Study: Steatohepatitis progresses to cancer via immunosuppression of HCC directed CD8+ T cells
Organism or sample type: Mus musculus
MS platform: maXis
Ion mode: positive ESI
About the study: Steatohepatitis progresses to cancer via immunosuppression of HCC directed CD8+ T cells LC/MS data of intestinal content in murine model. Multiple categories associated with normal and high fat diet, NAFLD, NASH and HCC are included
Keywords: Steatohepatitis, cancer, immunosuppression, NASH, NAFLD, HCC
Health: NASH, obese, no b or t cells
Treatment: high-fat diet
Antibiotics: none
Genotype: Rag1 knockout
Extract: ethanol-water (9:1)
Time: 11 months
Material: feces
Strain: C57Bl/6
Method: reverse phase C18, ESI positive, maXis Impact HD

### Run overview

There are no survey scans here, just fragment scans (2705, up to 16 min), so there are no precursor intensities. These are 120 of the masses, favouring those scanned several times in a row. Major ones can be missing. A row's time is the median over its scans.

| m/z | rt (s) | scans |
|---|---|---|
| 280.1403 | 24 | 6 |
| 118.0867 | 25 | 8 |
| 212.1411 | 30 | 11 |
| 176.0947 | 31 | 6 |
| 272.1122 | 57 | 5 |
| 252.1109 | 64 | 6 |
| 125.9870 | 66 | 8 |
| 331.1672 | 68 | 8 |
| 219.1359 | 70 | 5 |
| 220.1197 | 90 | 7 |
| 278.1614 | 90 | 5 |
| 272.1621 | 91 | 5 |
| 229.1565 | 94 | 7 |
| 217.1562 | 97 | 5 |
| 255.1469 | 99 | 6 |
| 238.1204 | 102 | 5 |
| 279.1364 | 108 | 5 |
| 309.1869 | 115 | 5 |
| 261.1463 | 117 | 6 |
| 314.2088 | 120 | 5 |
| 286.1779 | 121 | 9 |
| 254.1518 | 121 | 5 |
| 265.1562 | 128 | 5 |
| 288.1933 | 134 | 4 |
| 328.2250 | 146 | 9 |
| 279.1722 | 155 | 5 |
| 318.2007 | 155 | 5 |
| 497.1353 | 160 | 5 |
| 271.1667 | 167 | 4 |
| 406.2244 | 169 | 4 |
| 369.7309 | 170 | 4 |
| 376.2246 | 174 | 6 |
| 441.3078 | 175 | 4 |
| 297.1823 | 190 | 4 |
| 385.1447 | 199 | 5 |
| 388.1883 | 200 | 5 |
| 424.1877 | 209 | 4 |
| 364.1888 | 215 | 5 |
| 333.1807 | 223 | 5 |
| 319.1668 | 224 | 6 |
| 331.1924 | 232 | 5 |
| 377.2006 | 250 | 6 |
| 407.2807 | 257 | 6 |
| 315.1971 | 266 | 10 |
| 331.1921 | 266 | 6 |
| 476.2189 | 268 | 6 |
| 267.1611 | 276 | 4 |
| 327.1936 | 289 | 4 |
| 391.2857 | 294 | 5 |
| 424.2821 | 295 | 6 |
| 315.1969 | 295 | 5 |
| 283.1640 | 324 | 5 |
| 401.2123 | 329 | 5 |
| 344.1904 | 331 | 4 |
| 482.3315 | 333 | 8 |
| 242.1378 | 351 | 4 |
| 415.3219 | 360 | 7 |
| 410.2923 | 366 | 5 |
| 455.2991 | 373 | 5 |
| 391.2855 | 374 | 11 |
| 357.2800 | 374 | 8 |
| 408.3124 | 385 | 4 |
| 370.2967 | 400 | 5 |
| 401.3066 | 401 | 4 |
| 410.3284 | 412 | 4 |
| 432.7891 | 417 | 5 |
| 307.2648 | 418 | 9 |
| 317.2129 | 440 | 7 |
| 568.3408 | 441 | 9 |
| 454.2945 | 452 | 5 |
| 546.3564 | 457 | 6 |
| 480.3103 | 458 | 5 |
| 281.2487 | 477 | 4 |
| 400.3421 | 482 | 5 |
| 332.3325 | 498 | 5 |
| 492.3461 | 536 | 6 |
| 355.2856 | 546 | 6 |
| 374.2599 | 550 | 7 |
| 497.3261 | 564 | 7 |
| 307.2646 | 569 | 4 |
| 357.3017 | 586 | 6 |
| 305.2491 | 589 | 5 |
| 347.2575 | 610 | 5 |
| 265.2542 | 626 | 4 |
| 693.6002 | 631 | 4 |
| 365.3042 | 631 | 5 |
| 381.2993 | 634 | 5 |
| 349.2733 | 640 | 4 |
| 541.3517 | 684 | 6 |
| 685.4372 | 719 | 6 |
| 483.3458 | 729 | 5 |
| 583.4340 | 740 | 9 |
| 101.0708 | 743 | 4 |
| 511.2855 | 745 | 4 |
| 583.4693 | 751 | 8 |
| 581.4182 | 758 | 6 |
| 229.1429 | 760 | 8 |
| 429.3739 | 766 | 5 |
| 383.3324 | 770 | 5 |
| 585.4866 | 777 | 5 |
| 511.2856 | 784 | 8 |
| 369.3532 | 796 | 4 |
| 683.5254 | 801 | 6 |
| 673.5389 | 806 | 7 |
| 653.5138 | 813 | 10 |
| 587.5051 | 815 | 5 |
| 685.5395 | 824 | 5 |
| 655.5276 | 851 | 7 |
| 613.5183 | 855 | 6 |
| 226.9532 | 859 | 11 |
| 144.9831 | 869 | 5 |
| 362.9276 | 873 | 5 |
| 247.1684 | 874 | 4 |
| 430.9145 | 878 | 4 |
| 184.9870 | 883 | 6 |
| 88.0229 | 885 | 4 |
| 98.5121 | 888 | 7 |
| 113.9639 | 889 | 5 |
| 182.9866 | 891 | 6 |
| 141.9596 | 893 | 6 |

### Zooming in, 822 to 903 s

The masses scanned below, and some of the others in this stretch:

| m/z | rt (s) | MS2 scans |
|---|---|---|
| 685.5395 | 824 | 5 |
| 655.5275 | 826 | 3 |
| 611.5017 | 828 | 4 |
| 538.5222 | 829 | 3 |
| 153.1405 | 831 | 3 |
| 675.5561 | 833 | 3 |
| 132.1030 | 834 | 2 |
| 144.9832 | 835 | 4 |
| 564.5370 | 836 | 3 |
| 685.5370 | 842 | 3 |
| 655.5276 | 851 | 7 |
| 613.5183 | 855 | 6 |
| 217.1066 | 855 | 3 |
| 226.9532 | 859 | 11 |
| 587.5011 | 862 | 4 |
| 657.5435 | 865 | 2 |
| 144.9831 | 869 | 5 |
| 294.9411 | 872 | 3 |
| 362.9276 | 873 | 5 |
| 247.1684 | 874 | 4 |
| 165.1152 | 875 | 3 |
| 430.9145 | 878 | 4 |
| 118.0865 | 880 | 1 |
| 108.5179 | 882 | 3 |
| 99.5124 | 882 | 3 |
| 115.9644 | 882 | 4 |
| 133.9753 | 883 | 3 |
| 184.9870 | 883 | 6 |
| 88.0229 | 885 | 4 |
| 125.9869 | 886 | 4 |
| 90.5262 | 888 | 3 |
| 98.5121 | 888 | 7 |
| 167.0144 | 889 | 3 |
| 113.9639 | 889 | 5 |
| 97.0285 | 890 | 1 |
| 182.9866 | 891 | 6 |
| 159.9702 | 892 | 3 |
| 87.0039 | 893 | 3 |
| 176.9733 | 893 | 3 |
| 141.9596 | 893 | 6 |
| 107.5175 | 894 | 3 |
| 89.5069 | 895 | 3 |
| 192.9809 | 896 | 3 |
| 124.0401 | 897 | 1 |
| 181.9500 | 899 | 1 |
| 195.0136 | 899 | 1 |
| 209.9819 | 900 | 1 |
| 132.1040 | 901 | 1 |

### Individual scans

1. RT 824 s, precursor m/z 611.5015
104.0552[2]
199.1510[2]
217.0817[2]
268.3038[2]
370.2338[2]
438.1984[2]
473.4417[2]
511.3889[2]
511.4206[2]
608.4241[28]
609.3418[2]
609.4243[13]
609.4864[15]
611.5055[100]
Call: Best ion formula, uncertain: C40H67O4+. A better scan would help confirm this.

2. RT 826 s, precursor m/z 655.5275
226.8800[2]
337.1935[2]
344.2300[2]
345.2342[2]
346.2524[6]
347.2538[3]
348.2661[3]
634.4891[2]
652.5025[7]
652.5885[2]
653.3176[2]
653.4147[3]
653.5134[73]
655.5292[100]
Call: Candidate ion formulas, none certain: C37H71N2O7+ 0.21. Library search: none.

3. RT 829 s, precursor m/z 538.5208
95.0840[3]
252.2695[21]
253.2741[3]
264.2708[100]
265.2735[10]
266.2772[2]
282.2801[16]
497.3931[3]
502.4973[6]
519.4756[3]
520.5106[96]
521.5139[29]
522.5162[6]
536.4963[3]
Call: Fragments: 520.5106 C34H66NO2+, 282.2801 C18H36NO+, 264.2708 C18H34N+, 252.2695 C17H34N+. Fragments are those of a ceramide. Mass fits Cer 18:1;O2/16:0, C34H67NO3, as [M+H]+.

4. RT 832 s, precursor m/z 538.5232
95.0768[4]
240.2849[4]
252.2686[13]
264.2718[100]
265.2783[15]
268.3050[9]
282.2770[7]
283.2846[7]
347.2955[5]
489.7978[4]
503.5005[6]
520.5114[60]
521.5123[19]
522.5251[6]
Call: Ion formula C34H68NO3+; adduct and structure open. A better scan would help confirm this.

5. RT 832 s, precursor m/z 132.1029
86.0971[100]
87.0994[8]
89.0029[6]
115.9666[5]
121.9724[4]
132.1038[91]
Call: Neutral losses: CH2O2 to 86.0971. [M+H]+ of C6H13NO2; a weak lead is Leucine, CC(C)CC(N)C(=O)O or something close to it. Likely class: Carboxylic acids and derivatives.

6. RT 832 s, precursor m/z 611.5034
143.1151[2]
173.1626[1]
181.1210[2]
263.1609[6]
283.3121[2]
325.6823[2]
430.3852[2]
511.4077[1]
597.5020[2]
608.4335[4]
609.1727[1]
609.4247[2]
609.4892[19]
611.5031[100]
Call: Best ion formula, uncertain: C40H67O4+. A better scan would help confirm this.

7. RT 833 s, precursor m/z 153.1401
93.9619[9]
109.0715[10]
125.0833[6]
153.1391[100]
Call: Best ion formula, uncertain: C9H17N2+. A better scan would help confirm this.

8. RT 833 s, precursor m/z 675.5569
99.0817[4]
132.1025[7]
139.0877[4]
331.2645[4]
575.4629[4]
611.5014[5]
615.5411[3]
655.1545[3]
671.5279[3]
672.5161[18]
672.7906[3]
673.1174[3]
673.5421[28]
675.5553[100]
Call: Assigned product ions: 615.5411 C40H71O4+, 331.2645 C22H35O2+, 99.0817 C6H11O+. Best ion formula, uncertain: C42H75O6+.

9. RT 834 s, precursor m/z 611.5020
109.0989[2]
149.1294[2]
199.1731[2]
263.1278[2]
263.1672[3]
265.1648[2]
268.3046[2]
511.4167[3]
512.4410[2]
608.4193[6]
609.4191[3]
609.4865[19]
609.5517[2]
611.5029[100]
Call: Best ion formula, uncertain: C40H67O4+. A better scan would help confirm this.

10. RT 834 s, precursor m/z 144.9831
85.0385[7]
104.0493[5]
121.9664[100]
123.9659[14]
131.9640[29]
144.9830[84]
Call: Reads as inorganic or metal-containing ion.

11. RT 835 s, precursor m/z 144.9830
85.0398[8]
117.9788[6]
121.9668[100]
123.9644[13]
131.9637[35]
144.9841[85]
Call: Reads as inorganic or metal-containing ion.

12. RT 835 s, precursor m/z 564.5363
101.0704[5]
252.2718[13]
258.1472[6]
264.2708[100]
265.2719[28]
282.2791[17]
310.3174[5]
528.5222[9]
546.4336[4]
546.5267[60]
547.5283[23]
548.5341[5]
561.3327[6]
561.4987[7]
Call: Assigned ions: 546.5267 C36H68NO2+, 282.2791 C18H36NO+, 264.2708 C18H34N+. Lipid: Cer 18:1;O2/18:1 (C36H69NO3, [M+H]+).

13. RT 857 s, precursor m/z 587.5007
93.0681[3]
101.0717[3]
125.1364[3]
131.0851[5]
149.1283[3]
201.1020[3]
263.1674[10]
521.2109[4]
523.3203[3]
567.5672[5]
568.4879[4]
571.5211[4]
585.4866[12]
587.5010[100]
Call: Fragments with one fitting formula: 149.1283 C6H17N2O2+, 101.0717 C4H9N2O+. Formula: undetermined. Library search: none.

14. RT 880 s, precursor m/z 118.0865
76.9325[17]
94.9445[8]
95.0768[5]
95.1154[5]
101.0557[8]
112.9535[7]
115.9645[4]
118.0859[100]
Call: Best ion formula, uncertain: C5H12NO2+. A better scan would help confirm this.

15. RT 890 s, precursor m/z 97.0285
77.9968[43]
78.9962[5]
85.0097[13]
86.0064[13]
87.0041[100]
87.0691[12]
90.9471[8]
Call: Best ion formula, uncertain: C5H5O2+. A better scan would help confirm this.

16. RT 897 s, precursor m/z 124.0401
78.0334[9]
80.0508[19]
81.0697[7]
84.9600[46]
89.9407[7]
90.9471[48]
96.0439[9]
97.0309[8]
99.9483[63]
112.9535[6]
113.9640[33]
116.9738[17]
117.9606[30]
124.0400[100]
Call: Reads as inorganic or metal-containing ion.

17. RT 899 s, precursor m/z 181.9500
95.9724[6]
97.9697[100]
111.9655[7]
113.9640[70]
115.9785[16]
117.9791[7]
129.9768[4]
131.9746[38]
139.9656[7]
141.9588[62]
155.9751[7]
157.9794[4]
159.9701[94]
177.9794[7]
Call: Reads as inorganic or metal-containing ion.

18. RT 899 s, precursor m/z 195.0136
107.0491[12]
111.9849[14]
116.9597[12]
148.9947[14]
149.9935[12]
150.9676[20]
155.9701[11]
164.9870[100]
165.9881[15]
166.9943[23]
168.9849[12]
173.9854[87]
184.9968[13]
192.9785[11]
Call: Reads as inorganic or metal-containing ion.

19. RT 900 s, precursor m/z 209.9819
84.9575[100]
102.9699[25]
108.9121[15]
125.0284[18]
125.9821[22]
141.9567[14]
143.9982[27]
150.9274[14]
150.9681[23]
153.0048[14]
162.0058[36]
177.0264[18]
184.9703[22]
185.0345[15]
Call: Formula: undetermined. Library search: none.

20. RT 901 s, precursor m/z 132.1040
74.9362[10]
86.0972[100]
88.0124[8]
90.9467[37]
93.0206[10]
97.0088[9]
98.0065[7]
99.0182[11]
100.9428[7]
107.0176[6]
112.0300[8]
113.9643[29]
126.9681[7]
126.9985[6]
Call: Fragments with one fitting formula: 86.0972 C5H12N+. Formula: undetermined. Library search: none.

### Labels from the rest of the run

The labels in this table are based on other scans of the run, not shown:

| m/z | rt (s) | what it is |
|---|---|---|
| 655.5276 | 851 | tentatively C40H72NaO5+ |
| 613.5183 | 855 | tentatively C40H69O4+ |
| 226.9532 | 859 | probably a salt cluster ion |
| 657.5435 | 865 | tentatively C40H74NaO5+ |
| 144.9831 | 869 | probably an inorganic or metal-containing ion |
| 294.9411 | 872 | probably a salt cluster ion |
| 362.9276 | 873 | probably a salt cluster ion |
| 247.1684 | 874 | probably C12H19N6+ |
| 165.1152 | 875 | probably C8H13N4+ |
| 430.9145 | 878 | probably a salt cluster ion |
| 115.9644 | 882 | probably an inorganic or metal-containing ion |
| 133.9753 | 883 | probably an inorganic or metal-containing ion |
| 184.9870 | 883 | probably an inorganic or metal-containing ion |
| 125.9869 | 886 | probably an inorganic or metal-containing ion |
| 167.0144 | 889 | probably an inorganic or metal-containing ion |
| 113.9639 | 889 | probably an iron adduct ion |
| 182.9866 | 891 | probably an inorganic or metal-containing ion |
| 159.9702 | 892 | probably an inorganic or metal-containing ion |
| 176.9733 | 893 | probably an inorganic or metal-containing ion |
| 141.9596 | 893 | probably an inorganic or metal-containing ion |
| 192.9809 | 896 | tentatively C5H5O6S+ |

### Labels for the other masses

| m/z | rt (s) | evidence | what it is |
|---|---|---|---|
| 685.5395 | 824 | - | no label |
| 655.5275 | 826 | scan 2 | no label |
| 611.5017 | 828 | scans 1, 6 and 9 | tentatively C40H67O4+ |
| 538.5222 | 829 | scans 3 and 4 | Cer 18:1;O2/16:0, C34H67NO3 [M+H]+ |
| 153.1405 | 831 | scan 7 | tentatively C9H17N2+ |
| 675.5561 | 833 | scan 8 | tentatively C42H75O6+ |
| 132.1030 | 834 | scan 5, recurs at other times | tentatively Leucine or an isomer, C6H13NO2 [M+H]+ (perhaps background, or a peak's tail) |
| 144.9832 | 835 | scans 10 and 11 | probably an inorganic or metal-containing ion |
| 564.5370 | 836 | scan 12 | Cer 18:1;O2/18:1, C36H69NO3 [M+H]+ |
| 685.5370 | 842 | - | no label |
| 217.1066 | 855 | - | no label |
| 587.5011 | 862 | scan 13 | no label |
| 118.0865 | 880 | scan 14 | tentatively C5H12NO2+ |
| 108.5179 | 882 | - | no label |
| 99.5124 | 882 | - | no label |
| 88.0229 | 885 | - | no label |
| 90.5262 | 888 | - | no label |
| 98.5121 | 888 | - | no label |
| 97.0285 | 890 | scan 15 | tentatively C5H5O2+ |
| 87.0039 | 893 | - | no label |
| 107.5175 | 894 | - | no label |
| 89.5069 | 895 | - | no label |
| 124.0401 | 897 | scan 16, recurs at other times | probably an inorganic or metal-containing ion (perhaps background, or a peak's tail) |
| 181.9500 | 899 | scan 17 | probably an inorganic or metal-containing ion |
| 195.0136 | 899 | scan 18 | probably an inorganic or metal-containing ion |
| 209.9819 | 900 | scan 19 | no label |
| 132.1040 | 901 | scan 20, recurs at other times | no label (perhaps background, or a peak's tail) |